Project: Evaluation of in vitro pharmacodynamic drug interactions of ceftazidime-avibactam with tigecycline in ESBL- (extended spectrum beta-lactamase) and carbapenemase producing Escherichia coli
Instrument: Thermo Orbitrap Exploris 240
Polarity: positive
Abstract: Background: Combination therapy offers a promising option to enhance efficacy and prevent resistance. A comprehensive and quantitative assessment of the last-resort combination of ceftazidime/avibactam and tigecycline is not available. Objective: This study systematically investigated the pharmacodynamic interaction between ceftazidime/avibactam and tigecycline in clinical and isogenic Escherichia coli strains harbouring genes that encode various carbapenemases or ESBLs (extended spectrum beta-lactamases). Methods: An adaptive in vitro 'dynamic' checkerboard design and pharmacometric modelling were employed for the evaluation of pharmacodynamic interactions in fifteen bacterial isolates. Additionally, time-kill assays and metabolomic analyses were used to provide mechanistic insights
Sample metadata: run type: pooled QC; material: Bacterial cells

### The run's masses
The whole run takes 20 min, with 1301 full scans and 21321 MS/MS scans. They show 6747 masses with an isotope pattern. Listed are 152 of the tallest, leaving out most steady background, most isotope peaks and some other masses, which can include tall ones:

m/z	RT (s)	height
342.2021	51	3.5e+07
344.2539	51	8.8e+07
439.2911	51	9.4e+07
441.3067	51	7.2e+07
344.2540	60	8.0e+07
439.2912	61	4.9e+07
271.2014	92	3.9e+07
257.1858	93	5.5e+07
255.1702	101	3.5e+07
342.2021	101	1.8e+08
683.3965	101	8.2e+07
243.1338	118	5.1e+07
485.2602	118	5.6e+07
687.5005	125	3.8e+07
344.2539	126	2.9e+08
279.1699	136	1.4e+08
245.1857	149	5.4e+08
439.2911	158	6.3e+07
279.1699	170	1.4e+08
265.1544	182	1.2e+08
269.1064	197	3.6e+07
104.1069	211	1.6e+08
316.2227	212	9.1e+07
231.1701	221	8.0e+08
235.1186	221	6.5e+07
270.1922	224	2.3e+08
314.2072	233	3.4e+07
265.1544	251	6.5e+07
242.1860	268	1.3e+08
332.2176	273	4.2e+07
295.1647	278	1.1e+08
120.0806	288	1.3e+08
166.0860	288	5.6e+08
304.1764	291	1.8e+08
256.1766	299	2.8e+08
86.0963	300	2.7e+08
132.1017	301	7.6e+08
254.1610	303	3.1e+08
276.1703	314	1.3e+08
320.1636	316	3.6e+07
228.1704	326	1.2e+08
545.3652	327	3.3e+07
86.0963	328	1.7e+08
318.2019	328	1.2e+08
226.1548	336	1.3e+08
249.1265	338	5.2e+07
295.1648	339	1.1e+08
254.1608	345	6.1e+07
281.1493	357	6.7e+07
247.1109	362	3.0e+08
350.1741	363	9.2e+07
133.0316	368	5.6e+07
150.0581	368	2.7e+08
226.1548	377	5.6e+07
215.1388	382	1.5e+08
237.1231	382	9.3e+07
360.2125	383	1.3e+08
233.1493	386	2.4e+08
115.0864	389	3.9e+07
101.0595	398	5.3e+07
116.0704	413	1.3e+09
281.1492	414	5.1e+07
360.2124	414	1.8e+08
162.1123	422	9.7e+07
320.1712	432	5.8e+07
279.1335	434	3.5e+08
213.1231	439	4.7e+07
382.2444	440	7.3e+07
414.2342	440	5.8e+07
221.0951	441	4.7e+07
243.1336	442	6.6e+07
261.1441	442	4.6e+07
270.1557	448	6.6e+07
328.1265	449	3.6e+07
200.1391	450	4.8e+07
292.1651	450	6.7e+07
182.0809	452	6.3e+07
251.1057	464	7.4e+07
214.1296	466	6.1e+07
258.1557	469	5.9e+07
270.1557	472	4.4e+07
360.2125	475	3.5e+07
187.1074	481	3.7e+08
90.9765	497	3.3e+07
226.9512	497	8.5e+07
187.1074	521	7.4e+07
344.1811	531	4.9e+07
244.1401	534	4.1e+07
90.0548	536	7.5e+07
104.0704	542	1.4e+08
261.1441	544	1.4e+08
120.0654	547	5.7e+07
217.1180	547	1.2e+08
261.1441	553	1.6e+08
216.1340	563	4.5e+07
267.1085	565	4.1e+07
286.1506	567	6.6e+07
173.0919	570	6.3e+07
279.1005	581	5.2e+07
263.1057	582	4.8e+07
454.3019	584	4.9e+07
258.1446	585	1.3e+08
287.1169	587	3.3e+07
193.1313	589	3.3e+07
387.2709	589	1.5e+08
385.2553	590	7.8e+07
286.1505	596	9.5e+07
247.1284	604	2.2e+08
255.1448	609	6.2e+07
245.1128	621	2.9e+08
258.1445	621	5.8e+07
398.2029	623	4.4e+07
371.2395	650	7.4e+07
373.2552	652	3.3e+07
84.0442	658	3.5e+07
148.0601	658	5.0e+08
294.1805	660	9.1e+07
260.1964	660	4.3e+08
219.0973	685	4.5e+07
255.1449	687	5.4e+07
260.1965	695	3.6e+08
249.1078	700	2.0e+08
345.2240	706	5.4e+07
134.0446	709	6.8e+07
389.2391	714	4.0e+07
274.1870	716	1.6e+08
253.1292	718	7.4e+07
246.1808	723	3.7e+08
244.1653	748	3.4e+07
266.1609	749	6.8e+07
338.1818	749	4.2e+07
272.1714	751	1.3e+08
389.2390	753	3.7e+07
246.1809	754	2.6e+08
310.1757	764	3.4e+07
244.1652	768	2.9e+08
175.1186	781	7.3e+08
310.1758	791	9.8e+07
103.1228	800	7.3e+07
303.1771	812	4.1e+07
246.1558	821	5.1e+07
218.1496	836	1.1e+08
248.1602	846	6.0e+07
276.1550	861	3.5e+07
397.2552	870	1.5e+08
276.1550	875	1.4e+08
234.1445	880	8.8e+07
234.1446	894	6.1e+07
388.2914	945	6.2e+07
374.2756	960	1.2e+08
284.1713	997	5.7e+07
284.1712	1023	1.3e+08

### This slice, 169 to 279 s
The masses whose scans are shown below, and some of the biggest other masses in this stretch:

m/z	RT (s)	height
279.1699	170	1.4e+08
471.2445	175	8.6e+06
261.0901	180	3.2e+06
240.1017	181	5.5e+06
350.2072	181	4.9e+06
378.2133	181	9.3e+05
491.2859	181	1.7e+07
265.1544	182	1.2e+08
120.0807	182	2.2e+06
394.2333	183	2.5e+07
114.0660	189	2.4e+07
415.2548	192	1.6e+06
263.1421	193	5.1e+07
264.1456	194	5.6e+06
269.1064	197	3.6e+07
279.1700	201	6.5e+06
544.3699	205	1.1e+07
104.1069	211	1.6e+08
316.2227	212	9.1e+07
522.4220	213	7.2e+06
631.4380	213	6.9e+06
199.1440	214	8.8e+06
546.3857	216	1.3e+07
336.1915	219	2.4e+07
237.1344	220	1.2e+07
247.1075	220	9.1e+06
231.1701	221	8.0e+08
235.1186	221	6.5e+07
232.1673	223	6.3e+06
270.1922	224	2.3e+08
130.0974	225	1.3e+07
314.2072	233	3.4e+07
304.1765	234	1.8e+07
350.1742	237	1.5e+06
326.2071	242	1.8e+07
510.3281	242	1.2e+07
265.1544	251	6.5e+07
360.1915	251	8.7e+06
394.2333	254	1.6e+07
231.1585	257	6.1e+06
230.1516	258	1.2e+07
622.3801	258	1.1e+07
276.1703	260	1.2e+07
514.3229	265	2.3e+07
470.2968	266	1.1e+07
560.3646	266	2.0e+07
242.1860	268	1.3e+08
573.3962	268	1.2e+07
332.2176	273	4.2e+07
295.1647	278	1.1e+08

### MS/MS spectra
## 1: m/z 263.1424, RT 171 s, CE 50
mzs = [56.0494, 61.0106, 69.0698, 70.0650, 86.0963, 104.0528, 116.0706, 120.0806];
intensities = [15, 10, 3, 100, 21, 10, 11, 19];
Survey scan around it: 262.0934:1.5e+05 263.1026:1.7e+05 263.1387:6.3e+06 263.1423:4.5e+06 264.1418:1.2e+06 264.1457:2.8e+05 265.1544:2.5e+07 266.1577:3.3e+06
Likely formula C11H22N2O3S ([M+H]+, ion C11H23N2O3S+). Estimated probability 0.99. Class: Carboxylic acids and derivatives.
Candidates for C11H22N2O3S [M+H]+, with the chance of each:
  methionylisoleucine, CCC(C)C(NC(=O)C(N)CCSC)C(=O)O (0.42)
  not listed (0.58)
Peaks:
  56.0494 C3H6N+
  61.0106 C2H5S+
  70.0650 C4H8N+
  86.0963 C5H12N+
  104.0528 C4H10NS+
  116.0706 C5H10NO2+
  120.0806 C8H10N+

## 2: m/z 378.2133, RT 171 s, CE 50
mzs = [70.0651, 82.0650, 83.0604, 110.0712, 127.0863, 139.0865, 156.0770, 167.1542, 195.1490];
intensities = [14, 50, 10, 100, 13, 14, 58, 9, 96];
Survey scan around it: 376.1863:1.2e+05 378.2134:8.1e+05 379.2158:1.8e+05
C18H28N5O4+ fits the precursor's mass; [M+H]+ of C18H27N5O4. Structure not assigned.
Peaks:
  70.0651 C4H8N+
  82.0650 C5H8N+
  83.0604 C4H7N2+
  110.0712 C5H8N3+
  127.0863 C6H11N2O+
  139.0865 C7H11N2O+
  156.0770 C6H10N3O2+
  167.1542 C10H19N2+
  195.1490 C11H19N2O+

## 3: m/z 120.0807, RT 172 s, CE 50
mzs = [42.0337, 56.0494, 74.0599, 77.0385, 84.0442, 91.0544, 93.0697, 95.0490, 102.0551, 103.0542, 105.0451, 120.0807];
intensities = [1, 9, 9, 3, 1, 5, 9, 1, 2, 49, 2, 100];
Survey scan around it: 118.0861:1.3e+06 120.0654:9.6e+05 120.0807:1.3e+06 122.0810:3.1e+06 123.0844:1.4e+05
Ion formula C8H10N+; adduct and structure open. Estimated probability 1.00.
Peaks:
  56.0494 C3H6N+ (loss of C5H4)
  77.0385 C6H5+ (loss of C2H5N)
  91.0544 C7H7+ (loss of CH3N)
  93.0697 C7H9+ (loss of HCN)
  103.0542 C8H7+ (loss of NH3)
  120.0807 C8H10N+ (precursor)

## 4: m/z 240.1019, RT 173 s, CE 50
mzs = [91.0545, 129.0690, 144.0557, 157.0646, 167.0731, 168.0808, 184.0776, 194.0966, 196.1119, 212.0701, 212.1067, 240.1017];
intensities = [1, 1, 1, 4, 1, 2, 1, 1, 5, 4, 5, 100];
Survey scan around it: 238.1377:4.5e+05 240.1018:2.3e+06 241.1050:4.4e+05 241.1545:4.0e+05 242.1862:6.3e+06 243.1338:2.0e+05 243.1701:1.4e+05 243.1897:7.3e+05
Ion formula C15H14NO2+; adduct and structure open. Estimated probability 0.99.
Peaks:
  91.0545 C7H7+
  129.0690 C10H9+
  157.0646 C11H9O+ (loss of C4H5NO)
  167.0731 C12H9N+•
  168.0808 C12H10N+ (loss of C3H4O2)
  194.0966 C14H12N+ (loss of CH2O2)
  196.1119 C14H14N+ (loss of CO2)
  212.0701 C13H10NO2+ (loss of C2H4)
  212.1067 C14H14NO+ (loss of CO)
  240.1017 C15H14NO2+ (precursor)

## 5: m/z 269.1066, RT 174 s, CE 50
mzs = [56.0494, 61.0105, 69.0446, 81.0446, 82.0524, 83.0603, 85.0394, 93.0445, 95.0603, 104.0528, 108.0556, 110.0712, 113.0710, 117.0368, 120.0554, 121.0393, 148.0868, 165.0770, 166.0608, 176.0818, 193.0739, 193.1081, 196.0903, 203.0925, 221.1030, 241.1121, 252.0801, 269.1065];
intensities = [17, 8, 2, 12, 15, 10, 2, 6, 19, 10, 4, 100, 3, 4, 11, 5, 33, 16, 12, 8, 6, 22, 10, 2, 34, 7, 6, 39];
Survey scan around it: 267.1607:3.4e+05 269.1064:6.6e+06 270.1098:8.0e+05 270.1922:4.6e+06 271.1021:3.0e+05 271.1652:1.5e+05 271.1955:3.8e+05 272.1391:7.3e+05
Likely formula C11H16N4O2S ([M+H]+, ion C11H17N4O2S+). Estimated probability 0.97.
Candidates for C11H16N4O2S [M+H]+, with the chance of each:
  CSCCC1NC(=O)C(Cc2cnc[nH]2)NC1=O (in silico) (0.17)
  not listed (0.83)
Peaks:
  56.0494 C3H6N+
  61.0105 C2H5S+
  81.0446 C4H5N2+
  83.0603 C4H7N2+
  93.0445 C5H5N2+
  95.0603 C5H7N2+
  104.0528 C4H10NS+
  108.0556 C5H6N3+
  110.0712 C5H8N3+
  120.0554 C6H6N3+
  121.0393 C6H5N2O+
  148.0868 C8H10N3+
  165.0770 C7H9N4O+
  166.0608 C7H8N3O2+
  176.0818 C9H10N3O+ (loss of C2H7NOS)
  193.1081 C9H13N4O+ (loss of C2H4OS)
  196.0903 C9H14N3S+ (loss of C2H3NO2)
  221.1030 C10H13N4O2+ (loss of CH4S)
  241.1121 C10H17N4OS+ (loss of CO)
  252.0801 C11H14N3O2S+ (loss of NH3)
  269.1065 C11H17N4O2S+ (precursor)

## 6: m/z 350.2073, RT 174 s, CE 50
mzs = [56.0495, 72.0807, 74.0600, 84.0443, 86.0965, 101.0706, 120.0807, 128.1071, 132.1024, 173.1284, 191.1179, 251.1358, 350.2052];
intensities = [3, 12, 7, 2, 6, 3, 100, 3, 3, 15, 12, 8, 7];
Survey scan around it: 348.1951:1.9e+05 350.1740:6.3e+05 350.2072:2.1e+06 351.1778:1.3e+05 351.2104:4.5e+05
Likely formula C18H27N3O4 ([M+H]+, ion C18H28N3O4+). Estimated probability 0.99.
Candidates for C18H27N3O4 [M+H]+, with the chance of each:
  Ala-Phe-Leu, CC(C)CC(NC(=O)C(Cc1ccccc1)NC(=O)C(C)N)C(=O)O (0.11)
  Ala-Phe-Ile, CCC(C)C(NC(=O)C(Cc1ccccc1)NC(=O)C(C)N)C(=O)O (0.06)
  not listed (0.83)
Peaks:
  72.0807 C4H10N+
  74.0600 C3H8NO+
  86.0965 C5H12N+
  120.0807 C8H10N+
  173.1284 C8H17N2O2+
  191.1179 C11H15N2O+
  350.2052 C18H28N3O4+ (precursor)

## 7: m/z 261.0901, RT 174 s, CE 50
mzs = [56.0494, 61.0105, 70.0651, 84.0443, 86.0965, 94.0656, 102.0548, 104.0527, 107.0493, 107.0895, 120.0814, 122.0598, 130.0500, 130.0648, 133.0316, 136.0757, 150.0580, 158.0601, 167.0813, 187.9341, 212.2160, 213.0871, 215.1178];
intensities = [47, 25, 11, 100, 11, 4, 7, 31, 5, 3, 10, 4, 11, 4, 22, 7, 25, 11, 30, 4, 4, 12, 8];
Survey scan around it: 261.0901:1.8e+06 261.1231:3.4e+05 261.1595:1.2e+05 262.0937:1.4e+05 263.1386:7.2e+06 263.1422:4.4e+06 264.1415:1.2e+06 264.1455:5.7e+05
[M+H]+ of C10H16N2O4S; a weak lead is PyroGlu-Met, CSCCC(NC(=O)C1CCC(=O)N1)C(=O)O or something close to it. Estimated probability 0.61. Class: Carboxylic acids and derivatives.
Candidates for C10H16N2O4S [M+H]+, with the chance of each:
  PyroGlu-Met, CSCCC(NC(=O)C1CCC(=O)N1)C(=O)O (0.24)
  not listed (0.76)
Peaks:
  56.0494 C3H6N+
  61.0105 C2H5S+
  70.0651 C4H8N+
  84.0443 C4H6NO+
  86.0965 C5H12N+
  94.0656 C6H8N+
  102.0548 C4H8NO2+
  104.0527 C4H10NS+
  107.0493 C7H7O+
  120.0814 C8H10N+
  130.0500 C5H8NO3+
  133.0316 C5H9O2S+
  136.0757 C8H10NO+
  150.0580 C5H12NO2S+
  158.0601 C10H8NO+
  167.0813 C8H11N2O2+ (loss of C2H6O2S)
  213.0871 C9H13N2O4+ (loss of CH4S)

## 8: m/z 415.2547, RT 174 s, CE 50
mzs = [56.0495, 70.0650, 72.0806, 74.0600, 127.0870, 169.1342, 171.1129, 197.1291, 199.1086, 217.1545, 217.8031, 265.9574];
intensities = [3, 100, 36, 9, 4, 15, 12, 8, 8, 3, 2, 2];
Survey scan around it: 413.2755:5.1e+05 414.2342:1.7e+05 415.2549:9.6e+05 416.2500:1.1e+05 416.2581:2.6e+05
Likely formula C19H34N4O6 ([M+H]+, ion C19H35N4O6+). Estimated probability 1.00. Class: Polypeptides.
Candidates for C19H34N4O6 [M+H]+, with the chance of each:
  CC(C)C(NC(=O)C(NC(=O)C1CCCN1C(=O)C(N)C(C)O)C(C)C)C(=O)O (in silico) (0.21)
  not listed (0.79)
Peaks:
  70.0650 C4H8N+
  72.0806 C4H10N+
  74.0600 C3H8NO+
  169.1342 C9H17N2O+
  171.1129 C8H15N2O2+
  197.1291 C10H17N2O2+

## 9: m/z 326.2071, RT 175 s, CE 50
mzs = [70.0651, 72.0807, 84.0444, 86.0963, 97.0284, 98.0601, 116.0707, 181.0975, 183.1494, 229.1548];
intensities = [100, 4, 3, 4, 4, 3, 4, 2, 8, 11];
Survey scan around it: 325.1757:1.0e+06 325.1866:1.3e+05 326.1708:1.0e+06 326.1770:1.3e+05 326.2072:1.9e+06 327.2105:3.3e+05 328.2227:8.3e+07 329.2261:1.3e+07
Ion formula C16H28N3O4+; adduct and structure open. Estimated probability 1.00.
Peaks:
  70.0651 C4H8N+
  86.0963 C5H12N+
  183.1494 C10H19N2O+
  229.1548 C11H21N2O3+ (loss of C5H7NO)

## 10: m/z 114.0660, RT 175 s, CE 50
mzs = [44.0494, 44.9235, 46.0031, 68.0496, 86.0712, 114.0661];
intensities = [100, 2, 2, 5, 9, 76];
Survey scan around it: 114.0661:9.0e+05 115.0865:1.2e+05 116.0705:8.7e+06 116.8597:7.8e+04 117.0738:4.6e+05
Likely Creatinine, CN1CC(=O)NC1=N (C4H7N3O, [M+H]+). Estimated probability 0.85.
Candidates for C4H7N3O [M+H]+, with the chance of each:
  Creatinine, CN1CC(=O)NC1=N (0.85)
  not listed (0.15)
Peaks:
  44.0494 C2H6N+ (loss of C2H2N2O)
  86.0712 C3H8N3+ (loss of CO)
  114.0661 C4H8N3O+ (precursor)

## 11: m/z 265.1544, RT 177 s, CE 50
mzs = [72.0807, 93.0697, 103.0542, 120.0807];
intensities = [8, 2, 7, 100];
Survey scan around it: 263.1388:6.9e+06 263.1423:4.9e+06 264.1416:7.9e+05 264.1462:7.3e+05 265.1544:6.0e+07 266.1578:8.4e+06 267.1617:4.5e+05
[M+H]+ of C14H20N2O3; probably Phenylalanylvaline, CC(C)C(NC(=O)C(N)Cc1ccccc1)C(=O)O or a near isomer. Estimated probability 0.79. Class: Carboxylic acids and derivatives.
Peaks:
  72.0807 C4H10N+
  103.0542 C8H7+
  120.0807 C8H10N+

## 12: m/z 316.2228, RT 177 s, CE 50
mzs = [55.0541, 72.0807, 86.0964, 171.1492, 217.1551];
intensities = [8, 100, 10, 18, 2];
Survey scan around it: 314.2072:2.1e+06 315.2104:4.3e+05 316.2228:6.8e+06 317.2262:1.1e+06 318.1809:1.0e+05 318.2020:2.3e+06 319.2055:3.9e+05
[M+H]+ of C15H29N3O4; probably CC(C)C(N)C(=O)NC(C(=O)NC(C(=O)O)C(C)C)C(C)C or a near isomer. Estimated probability 0.77. Class: Polypeptides.
Peaks:
  55.0541 C4H7+
  72.0807 C4H10N+
  86.0964 C5H12N+
  171.1492 C9H19N2O+

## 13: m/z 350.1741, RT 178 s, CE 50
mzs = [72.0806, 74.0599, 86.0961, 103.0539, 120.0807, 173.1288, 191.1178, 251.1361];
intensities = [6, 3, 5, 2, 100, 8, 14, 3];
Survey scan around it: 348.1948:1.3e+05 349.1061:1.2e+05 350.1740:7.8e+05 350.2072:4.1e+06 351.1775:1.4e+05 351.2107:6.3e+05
Candidate ion formulas, none certain: C14H28N3O5S+, score 0.76. Top candidate: [M+H]+ of C14H27N3O5S. If C14H28N3O5S+: fragment formulas: 191.1178 C11H15N2O+, 173.1288 C8H17N2O2+, 120.0807 C8H10N+, 86.0961 C5H12N+, 72.0806 C4H10N+. The spectrum may be mixed.

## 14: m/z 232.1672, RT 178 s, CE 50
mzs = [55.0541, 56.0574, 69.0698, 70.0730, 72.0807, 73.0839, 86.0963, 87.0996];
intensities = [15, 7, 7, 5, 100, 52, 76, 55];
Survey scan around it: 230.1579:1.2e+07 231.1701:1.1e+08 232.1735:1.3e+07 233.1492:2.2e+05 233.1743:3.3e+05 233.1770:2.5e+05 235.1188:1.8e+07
Small ions: 86.0963 C5H12N+, 72.0807 C4H10N+, 69.0698 C5H9+, 55.0541 C4H7+. Commonly read as 86.0963 (leucine or isoleucine immonium), though other structures fit. The spectrum may be mixed.

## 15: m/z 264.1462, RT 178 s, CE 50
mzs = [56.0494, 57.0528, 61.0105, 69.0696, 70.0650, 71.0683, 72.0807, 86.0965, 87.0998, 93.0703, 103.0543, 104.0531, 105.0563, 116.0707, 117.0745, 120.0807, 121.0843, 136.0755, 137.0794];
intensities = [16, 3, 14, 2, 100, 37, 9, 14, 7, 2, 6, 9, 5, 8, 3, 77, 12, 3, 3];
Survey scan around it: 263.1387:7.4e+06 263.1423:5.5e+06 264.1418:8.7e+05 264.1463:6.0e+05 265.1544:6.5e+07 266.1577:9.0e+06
Likely formula C11H22N2O3S ([M+H]+, ion C11H23N2O3S+). Estimated probability 0.90. Class: Carboxylic acids and derivatives. What was isolated is the M+1 isotope of that ion. The spectrum may be mixed.

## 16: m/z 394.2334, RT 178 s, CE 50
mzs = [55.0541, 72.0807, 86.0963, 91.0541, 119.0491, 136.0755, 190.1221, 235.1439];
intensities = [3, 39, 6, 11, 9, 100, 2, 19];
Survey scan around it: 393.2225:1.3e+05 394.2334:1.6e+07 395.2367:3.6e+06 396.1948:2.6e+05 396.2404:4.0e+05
[M+H]+ of C20H31N3O5; a weak lead is Tyr-Val-Leu, CC(C)CC(NC(=O)C(NC(=O)C(N)Cc1ccc(O)cc1)C(C)C)C(=O)O or something close to it. Estimated probability 0.52.
Candidates for C20H31N3O5 [M+H]+, with the chance of each:
  Tyr-Val-Leu, CC(C)CC(NC(=O)C(NC(=O)C(N)Cc1ccc(O)cc1)C(C)C)C(=O)O (0.25)
  Tyr-Val-Ile, CCC(C)C(NC(=O)C(NC(=O)C(N)Cc1ccc(O)cc1)C(C)C)C(=O)O (0.07)
  not listed (0.68)
Peaks:
  72.0807 C4H10N+
  86.0963 C5H12N+
  91.0541 C7H7+
  119.0491 C8H7O+
  136.0755 C8H10NO+
  235.1439 C13H19N2O2+

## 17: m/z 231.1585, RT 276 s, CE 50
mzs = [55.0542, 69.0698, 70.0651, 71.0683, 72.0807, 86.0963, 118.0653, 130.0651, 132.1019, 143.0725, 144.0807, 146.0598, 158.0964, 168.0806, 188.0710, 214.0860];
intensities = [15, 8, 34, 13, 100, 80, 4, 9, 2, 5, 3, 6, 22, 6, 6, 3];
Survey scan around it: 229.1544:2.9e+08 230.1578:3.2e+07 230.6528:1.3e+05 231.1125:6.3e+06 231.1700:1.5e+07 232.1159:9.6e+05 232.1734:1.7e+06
Small ions: 158.0964 C11H12N+, 130.0651 C9H8N+, 86.0963 C5H12N+, 72.0807 C4H10N+, 70.0651 C4H8N+, 69.0698 C5H9+, 55.0542 C4H7+. Commonly read as 86.0963 (leucine or isoleucine immonium), 70.0651 (proline immonium), though other structures fit. The spectrum may be mixed.

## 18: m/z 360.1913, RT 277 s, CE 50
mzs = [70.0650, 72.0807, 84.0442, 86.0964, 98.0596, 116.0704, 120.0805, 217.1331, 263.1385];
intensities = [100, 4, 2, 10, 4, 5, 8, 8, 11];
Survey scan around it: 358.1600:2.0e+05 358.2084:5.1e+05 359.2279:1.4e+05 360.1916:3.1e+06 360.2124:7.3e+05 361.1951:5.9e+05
[M+H]+ of C19H25N3O4; probably Pro-Pro-Phe, O=C(O)C(Cc1ccccc1)NC(=O)C1CCCN1C(=O)C1CCCN1 or a near isomer. Estimated probability 0.73. Class: Polypeptides.
Peaks:
  70.0650 C4H8N+
  72.0807 C4H10N+
  86.0964 C5H12N+
  116.0704 C5H10NO2+
  120.0805 C8H10N+
  217.1331 C13H17N2O+
  263.1385 C14H19N2O3+ (loss of C5H7NO)

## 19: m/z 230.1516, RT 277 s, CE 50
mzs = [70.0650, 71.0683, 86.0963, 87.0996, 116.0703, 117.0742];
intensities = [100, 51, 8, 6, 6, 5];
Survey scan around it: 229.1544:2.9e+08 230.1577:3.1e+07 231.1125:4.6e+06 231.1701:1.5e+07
Small ions: 86.0963 C5H12N+, 70.0650 C4H8N+. Commonly read as 70.0650 (proline immonium), though other structures fit. The spectrum may be mixed.

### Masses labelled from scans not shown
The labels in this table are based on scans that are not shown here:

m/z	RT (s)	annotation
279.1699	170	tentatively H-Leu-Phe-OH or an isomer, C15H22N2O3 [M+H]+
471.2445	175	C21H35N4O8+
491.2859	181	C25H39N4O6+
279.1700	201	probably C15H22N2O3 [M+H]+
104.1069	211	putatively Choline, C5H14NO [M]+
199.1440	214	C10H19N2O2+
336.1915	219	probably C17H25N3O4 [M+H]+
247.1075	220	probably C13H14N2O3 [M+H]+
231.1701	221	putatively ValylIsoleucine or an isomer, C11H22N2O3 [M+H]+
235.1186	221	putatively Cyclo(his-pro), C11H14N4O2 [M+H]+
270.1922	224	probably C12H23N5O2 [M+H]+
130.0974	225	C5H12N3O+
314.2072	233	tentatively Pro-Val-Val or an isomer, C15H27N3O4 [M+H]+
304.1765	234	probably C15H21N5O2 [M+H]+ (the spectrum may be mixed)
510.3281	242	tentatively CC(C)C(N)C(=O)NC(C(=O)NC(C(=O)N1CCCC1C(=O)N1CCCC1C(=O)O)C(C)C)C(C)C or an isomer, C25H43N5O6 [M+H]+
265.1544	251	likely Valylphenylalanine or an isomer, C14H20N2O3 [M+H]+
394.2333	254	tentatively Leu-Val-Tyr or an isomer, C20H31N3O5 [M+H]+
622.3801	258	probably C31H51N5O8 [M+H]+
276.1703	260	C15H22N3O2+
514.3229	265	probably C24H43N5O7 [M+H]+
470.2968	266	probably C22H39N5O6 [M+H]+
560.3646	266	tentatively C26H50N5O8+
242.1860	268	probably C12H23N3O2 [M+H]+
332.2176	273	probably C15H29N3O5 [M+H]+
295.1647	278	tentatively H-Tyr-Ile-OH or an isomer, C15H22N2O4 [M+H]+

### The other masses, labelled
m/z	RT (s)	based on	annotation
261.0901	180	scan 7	tentatively PyroGlu-Met or an isomer, C10H16N2O4S [M+H]+
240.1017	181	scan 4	C15H14NO2+
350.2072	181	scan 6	probably C18H27N3O4 [M+H]+
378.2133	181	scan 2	probably C18H27N5O4 [M+H]+
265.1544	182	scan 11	likely Phenylalanylvaline or an isomer, C14H20N2O3 [M+H]+
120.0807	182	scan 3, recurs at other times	C8H10N+ (perhaps background, or a peak's tail)
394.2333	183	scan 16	tentatively Tyr-Val-Leu or an isomer, C20H31N3O5 [M+H]+
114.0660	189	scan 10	likely Creatinine, C4H7N3O [M+H]+
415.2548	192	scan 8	probably C19H34N4O6 [M+H]+
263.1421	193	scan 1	probably C11H22N2O3S [M+H]+
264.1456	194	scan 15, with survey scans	probably an isotope peak of 263.1421
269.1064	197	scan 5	probably C11H16N4O2S [M+H]+
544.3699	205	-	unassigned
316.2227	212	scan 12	likely CC(C)C(N)C(=O)NC(C(=O)NC(C(=O)O)C(C)C)C(C)C or an isomer, C15H29N3O4 [M+H]+
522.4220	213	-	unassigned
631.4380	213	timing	probably [2M+H]+ of the molecule that gives 316.2227 (likely CC(C)C(N)C(=O)NC(C(=O)NC(C(=O)O)C(C)C)C(C)C or an isomer)
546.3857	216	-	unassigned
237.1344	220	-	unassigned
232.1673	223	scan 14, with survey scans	probably an isotope peak of 231.1701
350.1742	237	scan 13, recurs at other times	unassigned (perhaps background, or a peak's tail)
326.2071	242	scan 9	C16H28N3O4+
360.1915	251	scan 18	likely Pro-Pro-Phe or an isomer, C19H25N3O4 [M+H]+
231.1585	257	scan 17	unassigned
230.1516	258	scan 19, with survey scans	probably an isotope peak of 229.1544
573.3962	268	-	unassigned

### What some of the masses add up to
- At 212 s, 2 masses probably come from one molecule, likely CC(C)C(N)C(=O)NC(C(=O)NC(C(=O)O)C(C)C)C(C)C or an isomer (C15H29N3O4): 316.2227 [M+H]+ and 631.4380 [2M+H]+.